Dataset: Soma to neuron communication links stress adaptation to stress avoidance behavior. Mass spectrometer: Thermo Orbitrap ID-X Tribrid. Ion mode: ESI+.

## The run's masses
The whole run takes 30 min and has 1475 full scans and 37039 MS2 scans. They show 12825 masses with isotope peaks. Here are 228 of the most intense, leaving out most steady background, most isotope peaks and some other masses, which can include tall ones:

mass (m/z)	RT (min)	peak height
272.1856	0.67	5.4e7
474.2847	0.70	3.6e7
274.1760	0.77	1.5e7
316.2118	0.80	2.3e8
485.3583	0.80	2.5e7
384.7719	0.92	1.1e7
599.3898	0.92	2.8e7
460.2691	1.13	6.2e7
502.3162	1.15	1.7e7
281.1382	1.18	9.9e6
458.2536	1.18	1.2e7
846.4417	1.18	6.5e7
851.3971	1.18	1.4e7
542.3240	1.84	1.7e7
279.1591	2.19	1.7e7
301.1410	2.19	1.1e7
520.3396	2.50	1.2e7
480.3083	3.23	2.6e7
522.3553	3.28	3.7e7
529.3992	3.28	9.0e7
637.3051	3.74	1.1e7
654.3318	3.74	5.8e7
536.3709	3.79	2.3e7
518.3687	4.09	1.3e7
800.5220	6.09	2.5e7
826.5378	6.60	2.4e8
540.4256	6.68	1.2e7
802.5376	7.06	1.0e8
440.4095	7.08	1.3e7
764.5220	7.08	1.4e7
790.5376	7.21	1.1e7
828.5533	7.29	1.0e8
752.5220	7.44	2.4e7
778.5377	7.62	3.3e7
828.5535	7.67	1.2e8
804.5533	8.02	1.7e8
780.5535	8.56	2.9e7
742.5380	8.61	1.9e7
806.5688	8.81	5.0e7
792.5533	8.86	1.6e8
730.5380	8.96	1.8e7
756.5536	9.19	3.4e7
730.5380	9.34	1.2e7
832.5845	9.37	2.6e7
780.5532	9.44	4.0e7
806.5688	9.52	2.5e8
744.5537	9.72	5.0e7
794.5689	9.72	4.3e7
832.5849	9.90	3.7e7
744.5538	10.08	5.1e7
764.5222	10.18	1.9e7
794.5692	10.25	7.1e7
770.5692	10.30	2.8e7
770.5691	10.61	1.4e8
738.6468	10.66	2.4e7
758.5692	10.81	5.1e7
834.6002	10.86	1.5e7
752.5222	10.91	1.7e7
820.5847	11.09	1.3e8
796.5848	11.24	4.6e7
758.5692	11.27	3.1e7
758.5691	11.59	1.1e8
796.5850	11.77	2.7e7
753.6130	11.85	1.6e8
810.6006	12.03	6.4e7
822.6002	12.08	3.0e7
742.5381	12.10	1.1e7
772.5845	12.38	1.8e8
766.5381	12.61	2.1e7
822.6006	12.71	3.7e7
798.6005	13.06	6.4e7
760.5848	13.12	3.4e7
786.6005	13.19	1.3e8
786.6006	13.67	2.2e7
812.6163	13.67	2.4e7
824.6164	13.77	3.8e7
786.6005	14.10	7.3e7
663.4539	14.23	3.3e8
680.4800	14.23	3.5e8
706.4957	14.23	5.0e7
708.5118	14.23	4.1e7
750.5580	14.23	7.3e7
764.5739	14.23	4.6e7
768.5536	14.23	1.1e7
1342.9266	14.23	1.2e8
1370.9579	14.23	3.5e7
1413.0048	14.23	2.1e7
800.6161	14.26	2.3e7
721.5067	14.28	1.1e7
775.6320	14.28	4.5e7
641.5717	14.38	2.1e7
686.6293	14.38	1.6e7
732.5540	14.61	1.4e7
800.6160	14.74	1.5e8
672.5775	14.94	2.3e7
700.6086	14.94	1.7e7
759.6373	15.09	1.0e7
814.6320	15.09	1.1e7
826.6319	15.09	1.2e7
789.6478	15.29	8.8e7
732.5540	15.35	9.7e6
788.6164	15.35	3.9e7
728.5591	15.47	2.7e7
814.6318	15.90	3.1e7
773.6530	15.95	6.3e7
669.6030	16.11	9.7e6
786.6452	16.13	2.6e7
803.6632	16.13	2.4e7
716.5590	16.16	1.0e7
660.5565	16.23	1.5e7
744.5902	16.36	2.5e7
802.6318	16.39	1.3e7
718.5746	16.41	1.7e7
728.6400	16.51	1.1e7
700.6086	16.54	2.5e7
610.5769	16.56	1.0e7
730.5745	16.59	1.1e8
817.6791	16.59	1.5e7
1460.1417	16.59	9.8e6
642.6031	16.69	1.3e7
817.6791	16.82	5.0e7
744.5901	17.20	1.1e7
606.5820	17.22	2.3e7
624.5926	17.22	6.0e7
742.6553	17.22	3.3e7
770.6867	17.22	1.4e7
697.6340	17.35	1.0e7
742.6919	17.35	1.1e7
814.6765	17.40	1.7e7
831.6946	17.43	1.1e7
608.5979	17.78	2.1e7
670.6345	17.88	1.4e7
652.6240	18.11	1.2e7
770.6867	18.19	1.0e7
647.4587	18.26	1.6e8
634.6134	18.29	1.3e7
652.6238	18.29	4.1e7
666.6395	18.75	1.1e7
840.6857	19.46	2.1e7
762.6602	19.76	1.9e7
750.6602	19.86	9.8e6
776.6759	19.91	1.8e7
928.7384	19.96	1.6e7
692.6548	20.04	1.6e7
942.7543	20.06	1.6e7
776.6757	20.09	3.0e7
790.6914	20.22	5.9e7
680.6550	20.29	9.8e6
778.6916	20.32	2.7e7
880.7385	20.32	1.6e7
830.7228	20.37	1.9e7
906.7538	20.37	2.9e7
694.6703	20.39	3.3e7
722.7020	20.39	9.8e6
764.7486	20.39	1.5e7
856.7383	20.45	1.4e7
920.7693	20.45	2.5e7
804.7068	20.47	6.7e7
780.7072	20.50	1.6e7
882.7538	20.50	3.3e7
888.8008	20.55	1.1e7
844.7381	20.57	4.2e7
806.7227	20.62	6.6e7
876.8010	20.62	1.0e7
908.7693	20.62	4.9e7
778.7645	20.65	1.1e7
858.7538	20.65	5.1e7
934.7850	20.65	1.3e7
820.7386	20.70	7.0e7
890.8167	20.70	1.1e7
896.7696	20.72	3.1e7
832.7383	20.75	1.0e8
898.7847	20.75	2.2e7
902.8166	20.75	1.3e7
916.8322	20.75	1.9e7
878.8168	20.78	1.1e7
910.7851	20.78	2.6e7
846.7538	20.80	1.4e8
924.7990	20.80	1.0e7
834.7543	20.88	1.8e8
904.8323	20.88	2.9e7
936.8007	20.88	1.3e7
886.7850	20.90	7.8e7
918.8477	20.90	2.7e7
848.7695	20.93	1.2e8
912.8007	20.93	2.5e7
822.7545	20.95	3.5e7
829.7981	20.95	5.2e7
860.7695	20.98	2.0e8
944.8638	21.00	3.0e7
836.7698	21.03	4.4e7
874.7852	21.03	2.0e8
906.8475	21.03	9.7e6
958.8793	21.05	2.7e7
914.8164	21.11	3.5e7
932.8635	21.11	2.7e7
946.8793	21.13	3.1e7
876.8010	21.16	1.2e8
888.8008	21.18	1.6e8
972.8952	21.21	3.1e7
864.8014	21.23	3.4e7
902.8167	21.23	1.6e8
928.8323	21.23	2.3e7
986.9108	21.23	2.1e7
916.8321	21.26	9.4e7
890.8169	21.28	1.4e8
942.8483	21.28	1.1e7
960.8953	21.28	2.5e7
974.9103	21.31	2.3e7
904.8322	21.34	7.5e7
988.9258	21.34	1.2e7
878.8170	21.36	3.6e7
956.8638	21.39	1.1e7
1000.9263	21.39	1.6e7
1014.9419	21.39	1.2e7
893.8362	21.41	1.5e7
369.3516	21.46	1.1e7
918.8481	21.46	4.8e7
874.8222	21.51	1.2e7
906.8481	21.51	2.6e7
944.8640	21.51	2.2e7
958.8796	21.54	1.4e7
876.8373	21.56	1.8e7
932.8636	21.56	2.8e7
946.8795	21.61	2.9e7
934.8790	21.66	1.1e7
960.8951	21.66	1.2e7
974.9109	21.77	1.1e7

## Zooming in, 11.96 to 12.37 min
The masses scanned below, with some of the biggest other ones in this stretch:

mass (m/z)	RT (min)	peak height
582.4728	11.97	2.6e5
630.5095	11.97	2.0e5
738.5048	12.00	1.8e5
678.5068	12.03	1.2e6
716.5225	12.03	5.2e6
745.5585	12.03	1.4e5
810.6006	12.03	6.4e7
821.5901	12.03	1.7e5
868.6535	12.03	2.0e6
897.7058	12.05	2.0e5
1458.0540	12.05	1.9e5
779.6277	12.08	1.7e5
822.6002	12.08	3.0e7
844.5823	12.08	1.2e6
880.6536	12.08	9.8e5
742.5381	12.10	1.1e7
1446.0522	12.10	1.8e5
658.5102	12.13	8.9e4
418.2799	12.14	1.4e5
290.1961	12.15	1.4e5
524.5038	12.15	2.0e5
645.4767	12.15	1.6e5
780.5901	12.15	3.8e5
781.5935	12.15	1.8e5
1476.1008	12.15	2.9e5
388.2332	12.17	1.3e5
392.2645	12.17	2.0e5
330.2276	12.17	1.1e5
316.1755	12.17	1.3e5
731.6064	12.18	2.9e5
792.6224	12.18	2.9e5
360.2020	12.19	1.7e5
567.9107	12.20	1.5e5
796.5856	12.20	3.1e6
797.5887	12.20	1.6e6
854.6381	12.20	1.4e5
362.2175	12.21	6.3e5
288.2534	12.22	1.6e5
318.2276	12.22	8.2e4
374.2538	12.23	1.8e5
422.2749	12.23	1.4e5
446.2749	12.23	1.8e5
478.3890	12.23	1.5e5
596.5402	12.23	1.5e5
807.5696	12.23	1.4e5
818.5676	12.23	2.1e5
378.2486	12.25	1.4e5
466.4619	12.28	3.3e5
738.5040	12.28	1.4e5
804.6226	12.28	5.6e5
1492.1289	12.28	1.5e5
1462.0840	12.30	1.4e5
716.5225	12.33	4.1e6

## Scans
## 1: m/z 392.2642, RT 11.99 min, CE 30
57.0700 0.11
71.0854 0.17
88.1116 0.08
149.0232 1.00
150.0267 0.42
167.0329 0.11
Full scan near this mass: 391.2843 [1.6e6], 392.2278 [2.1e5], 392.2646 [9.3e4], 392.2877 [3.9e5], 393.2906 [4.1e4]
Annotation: Best ion formula, uncertain: C19H38NO7+. The call may need more than this one scan. Confidence 0.65. The spectrum may be mixed.
Assigned peaks:
  167.0329 = C8H7O4+
  149.0232 = C8H5O3+
  71.0854 = C5H11+
  57.0700 = C4H9+

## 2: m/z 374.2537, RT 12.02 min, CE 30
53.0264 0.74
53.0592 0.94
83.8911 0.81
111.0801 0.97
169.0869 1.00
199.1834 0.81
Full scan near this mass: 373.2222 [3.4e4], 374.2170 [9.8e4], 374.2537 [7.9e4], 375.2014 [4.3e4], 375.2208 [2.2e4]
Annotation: Best ion formula, uncertain: C19H36NO6+. A better scan would help confirm this. The spectrum may be mixed.

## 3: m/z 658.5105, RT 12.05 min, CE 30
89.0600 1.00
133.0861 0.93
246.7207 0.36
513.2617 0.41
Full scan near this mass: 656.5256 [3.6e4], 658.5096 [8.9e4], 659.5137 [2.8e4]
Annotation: C33H72NO11+; most likely C33H68O11 as [M+NH4]+. No structure assigned. Confidence 0.72.
Assigned peaks:
  133.0861 = C6H13O3+
  89.0600 = C4H9O2+
Ranked candidates for C33H68O11 [M+NH4]+:
  0.18 C13-Alcohol-10-ethoxylate, CCCCCCCCCCCCCOCCOCCOCCOCCOCCOCCOCCOCCOCCOCCO
  0.82 none of these

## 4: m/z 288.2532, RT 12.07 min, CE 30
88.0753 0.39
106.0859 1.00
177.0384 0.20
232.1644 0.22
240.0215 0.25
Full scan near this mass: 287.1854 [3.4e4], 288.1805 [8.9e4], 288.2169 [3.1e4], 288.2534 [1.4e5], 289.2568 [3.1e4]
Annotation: C16H34NO3+; most likely C16H33NO3 as [M+H]+. No structure assigned. Confidence 0.88. The spectrum may be mixed.
Assigned peaks:
  106.0859 = C4H12NO2+
  88.0753 = C4H10NO+
Ranked candidates for C16H33NO3 [M+H]+:
  0.32 Lauryl diethanolamide, CCCCCCCCCCCC(=O)N(CCO)CCO
  0.68 none of these

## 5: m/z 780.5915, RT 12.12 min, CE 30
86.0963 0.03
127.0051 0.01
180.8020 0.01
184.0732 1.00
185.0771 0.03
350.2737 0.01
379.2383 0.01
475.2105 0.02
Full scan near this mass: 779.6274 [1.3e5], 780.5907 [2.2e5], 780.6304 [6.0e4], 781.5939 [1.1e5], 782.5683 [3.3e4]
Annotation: The ion is C45H83NO7P+. Confidence 0.99.
Assigned peaks:
  184.0732 = C5H15NO4P+

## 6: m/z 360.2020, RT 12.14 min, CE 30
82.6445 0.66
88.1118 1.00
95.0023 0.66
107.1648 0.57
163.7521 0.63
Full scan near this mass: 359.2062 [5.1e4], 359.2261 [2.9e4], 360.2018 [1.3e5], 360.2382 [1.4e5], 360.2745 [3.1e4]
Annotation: Best ion formula, uncertain: C17H30NO7+. This ion alone may not settle the call. Some main peaks are unassigned, so the spectrum may be mixed. The spectrum may be mixed.

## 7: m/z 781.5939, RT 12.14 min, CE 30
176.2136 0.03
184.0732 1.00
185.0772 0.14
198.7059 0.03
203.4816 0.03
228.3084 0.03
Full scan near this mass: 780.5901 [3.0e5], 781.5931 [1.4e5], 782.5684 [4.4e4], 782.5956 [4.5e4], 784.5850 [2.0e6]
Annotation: Best ion formula, uncertain: C45H83NO7P+.

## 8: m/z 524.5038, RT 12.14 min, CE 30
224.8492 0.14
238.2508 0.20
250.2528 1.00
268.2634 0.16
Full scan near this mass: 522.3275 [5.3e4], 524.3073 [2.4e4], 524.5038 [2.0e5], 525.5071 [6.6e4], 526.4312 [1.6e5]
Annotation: Tentatively the lipid Cer 33:1;O2 (C33H65NO3, [M+H]+). Confidence 0.65.
Assigned peaks:
  268.2634 = C17H34NO+
  250.2528 = C17H32N+

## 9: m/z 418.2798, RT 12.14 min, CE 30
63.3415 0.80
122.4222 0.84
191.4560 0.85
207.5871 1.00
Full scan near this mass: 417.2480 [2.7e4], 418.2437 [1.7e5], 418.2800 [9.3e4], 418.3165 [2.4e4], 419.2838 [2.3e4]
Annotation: Best ion formula, uncertain: C21H40NO7+. A better scan would help confirm this. Some main peaks are unassigned, so the spectrum may be mixed. The spectrum may be mixed.

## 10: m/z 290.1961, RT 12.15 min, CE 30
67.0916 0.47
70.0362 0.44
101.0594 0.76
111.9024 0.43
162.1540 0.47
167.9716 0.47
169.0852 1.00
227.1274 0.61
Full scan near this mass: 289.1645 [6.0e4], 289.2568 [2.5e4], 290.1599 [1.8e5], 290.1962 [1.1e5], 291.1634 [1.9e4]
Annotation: Best ion formula, uncertain: C14H28NO5+. A better scan would help confirm this. Some main peaks are unassigned, so the spectrum may be mixed. The spectrum may be mixed.

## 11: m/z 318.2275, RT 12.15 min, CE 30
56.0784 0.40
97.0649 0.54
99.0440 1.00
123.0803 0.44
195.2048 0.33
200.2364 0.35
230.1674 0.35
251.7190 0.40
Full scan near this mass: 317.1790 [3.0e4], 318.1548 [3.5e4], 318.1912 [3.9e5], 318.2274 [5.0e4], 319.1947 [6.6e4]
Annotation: Best ion formula, uncertain: C16H32NO5+. A better scan would help confirm this. Confidence 0.82. The spectrum may be mixed.
Assigned peaks:
  200.2364 = C13H30N+
  123.0803 = C8H11O+
  99.0440 = C5H7O2+
  97.0649 = C6H9O+

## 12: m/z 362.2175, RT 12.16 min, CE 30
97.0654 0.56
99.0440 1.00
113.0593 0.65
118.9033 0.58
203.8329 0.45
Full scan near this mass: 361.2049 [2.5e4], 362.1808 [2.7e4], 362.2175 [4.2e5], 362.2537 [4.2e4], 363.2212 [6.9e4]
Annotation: Best ion formula, uncertain: C17H32NO7+. Confidence 0.71.
Assigned peaks:
  113.0593 = C6H9O2+
  99.0440 = C5H7O2+
  97.0654 = C6H9O+
Ranked candidates for C17H28O7 [M+NH4]+:
  0.26 [6-oxo-6-(2-prop-2-enoyloxyethoxy)hexyl] 6-hydroxyhexanoate, C=CC(=O)OCCOC(=O)CCCCCOC(=O)CCCCCO
  0.74 none of these

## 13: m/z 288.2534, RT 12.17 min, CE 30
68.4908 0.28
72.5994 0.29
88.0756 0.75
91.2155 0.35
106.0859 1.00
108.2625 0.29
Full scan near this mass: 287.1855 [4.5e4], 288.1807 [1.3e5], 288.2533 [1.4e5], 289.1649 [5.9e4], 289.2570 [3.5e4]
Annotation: The ion is C16H34NO3+. A better scan would help confirm this. Confidence 0.98. The spectrum may be mixed.
Assigned peaks:
  106.0859 = C4H12NO2+
  88.0756 = C4H10NO+
Ranked candidates for C16H33NO3 [M+H]+:
  0.29 Lauryl diethanolamide, CCCCCCCCCCCC(=O)N(CCO)CCO
  0.71 none of these

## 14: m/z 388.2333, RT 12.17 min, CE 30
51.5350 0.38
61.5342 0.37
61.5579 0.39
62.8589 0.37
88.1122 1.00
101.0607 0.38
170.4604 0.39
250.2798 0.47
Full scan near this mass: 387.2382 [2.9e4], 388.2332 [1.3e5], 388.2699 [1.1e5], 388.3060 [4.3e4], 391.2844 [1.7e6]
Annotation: Best ion formula, uncertain: C19H34NO7+. This ion alone may not settle the call. Some main peaks are unassigned, so the spectrum may be mixed. The spectrum may be mixed.

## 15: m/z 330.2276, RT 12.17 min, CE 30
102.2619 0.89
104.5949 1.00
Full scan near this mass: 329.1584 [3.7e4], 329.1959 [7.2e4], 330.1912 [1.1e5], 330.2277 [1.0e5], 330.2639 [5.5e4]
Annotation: Best ion formula, uncertain: C17H32NO5+. A better scan would help confirm this. Some main peaks are unassigned, so the spectrum may be mixed. The spectrum may be mixed.

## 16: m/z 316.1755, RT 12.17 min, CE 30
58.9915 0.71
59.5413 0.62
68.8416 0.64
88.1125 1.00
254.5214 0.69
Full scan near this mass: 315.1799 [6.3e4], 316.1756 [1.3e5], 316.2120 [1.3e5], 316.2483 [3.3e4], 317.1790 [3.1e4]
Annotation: Best ion formula, uncertain: C15H26NO6+. A better scan would help confirm this. Some main peaks are unassigned, so the spectrum may be mixed. The spectrum may be mixed.

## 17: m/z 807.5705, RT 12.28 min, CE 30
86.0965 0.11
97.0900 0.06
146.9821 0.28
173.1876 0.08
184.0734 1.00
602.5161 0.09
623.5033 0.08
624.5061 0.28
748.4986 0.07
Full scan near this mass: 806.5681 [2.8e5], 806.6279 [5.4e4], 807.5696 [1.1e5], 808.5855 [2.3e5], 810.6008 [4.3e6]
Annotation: Tentatively the lipid PC 38:6 (C46H80NO8P, [M+H]+). What was isolated is the M+1 isotope of that ion. Confidence 0.68.

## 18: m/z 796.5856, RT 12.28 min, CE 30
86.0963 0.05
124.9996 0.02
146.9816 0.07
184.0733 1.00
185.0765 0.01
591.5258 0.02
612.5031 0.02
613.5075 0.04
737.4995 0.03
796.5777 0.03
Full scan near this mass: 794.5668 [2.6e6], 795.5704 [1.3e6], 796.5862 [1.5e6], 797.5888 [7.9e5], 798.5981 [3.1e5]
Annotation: C45H83NO8P+; most likely C45H82NO8P as [M+H]+. No structure assigned. Confidence 0.97.
Assigned peaks:
  796.5777 = C45H83NO8P+ (precursor)
  184.0733 = C5H15NO4P+
  86.0963 = C5H12N+

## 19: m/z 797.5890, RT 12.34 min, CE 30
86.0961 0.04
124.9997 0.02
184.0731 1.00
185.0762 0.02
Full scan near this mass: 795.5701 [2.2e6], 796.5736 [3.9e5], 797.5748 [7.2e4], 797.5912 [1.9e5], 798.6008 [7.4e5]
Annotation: Best ion formula, uncertain: C45H83NO8P+.

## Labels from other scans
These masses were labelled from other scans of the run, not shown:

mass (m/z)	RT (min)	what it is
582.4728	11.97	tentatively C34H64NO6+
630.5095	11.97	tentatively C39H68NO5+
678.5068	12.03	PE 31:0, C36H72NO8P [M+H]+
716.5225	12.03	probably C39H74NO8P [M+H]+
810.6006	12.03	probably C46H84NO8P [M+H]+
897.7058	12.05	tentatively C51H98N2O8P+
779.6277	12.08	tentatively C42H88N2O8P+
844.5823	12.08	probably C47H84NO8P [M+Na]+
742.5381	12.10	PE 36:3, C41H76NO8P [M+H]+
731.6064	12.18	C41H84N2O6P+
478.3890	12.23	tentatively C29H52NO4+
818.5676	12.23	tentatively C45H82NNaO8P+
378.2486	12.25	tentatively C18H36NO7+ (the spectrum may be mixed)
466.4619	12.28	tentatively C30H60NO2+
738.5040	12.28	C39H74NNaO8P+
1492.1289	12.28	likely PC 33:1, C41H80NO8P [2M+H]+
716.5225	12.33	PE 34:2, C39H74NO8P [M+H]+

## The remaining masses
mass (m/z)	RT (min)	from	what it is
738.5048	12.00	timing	probably [M+Na]+ of the molecule that gives 716.5225 (C39H74NO8P)
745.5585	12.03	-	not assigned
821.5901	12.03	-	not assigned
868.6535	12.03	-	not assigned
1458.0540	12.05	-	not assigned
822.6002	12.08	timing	probably [M+H]+ of the molecule that gives 844.5823 (C47H84NO8P)
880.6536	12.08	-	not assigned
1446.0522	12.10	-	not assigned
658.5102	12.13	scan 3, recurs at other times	probably C33H68O11 [M+NH4]+ (perhaps background, or a peak's tail)
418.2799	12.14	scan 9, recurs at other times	tentatively C21H40NO7+ (the spectrum may be mixed) (perhaps background, or a peak's tail)
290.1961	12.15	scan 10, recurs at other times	tentatively C14H28NO5+ (the spectrum may be mixed) (perhaps background, or a peak's tail)
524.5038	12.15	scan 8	tentatively Cer 33:1;O2, C33H65NO3 [M+H]+
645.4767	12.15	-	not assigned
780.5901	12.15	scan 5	C45H83NO7P+
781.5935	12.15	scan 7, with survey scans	probably an isotope peak of 780.5901
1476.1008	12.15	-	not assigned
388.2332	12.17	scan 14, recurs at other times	tentatively C19H34NO7+ (the spectrum may be mixed) (perhaps background, or a peak's tail)
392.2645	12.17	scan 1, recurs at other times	tentatively C19H38NO7+ (the spectrum may be mixed) (perhaps background, or a peak's tail)
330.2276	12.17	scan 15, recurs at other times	tentatively C17H32NO5+ (the spectrum may be mixed) (perhaps background, or a peak's tail)
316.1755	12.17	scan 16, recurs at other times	tentatively C15H26NO6+ (the spectrum may be mixed) (perhaps background, or a peak's tail)
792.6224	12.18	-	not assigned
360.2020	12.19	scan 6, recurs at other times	tentatively C17H30NO7+ (the spectrum may be mixed) (perhaps background, or a peak's tail)
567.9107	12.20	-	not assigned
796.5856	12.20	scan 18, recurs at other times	probably C45H82NO8P [M+H]+ (perhaps background, or a peak's tail)
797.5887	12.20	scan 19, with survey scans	probably an isotope peak of 796.5856
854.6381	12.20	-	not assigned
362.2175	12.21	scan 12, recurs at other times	tentatively C17H32NO7+ (perhaps background, or a peak's tail)
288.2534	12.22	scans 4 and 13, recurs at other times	probably C16H33NO3 [M+H]+ (the spectrum may be mixed) (perhaps background, or a peak's tail)
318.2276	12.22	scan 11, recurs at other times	tentatively C16H32NO5+ (the spectrum may be mixed) (perhaps background, or a peak's tail)
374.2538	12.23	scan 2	tentatively C19H36NO6+ (the spectrum may be mixed)
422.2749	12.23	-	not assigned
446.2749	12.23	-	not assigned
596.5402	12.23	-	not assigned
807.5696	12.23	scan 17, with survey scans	probably an isotope peak of 806.5682
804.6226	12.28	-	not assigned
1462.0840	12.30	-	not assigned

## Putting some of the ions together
- At 12.03 min, 2 masses probably come from one molecule, C39H74NO8P: 716.5225 [M+H]+ and 738.5048 [M+Na]+.
- At 12.08 min, 2 masses probably come from one molecule, C47H84NO8P: 844.5823 [M+Na]+ and 822.6002 [M+H]+.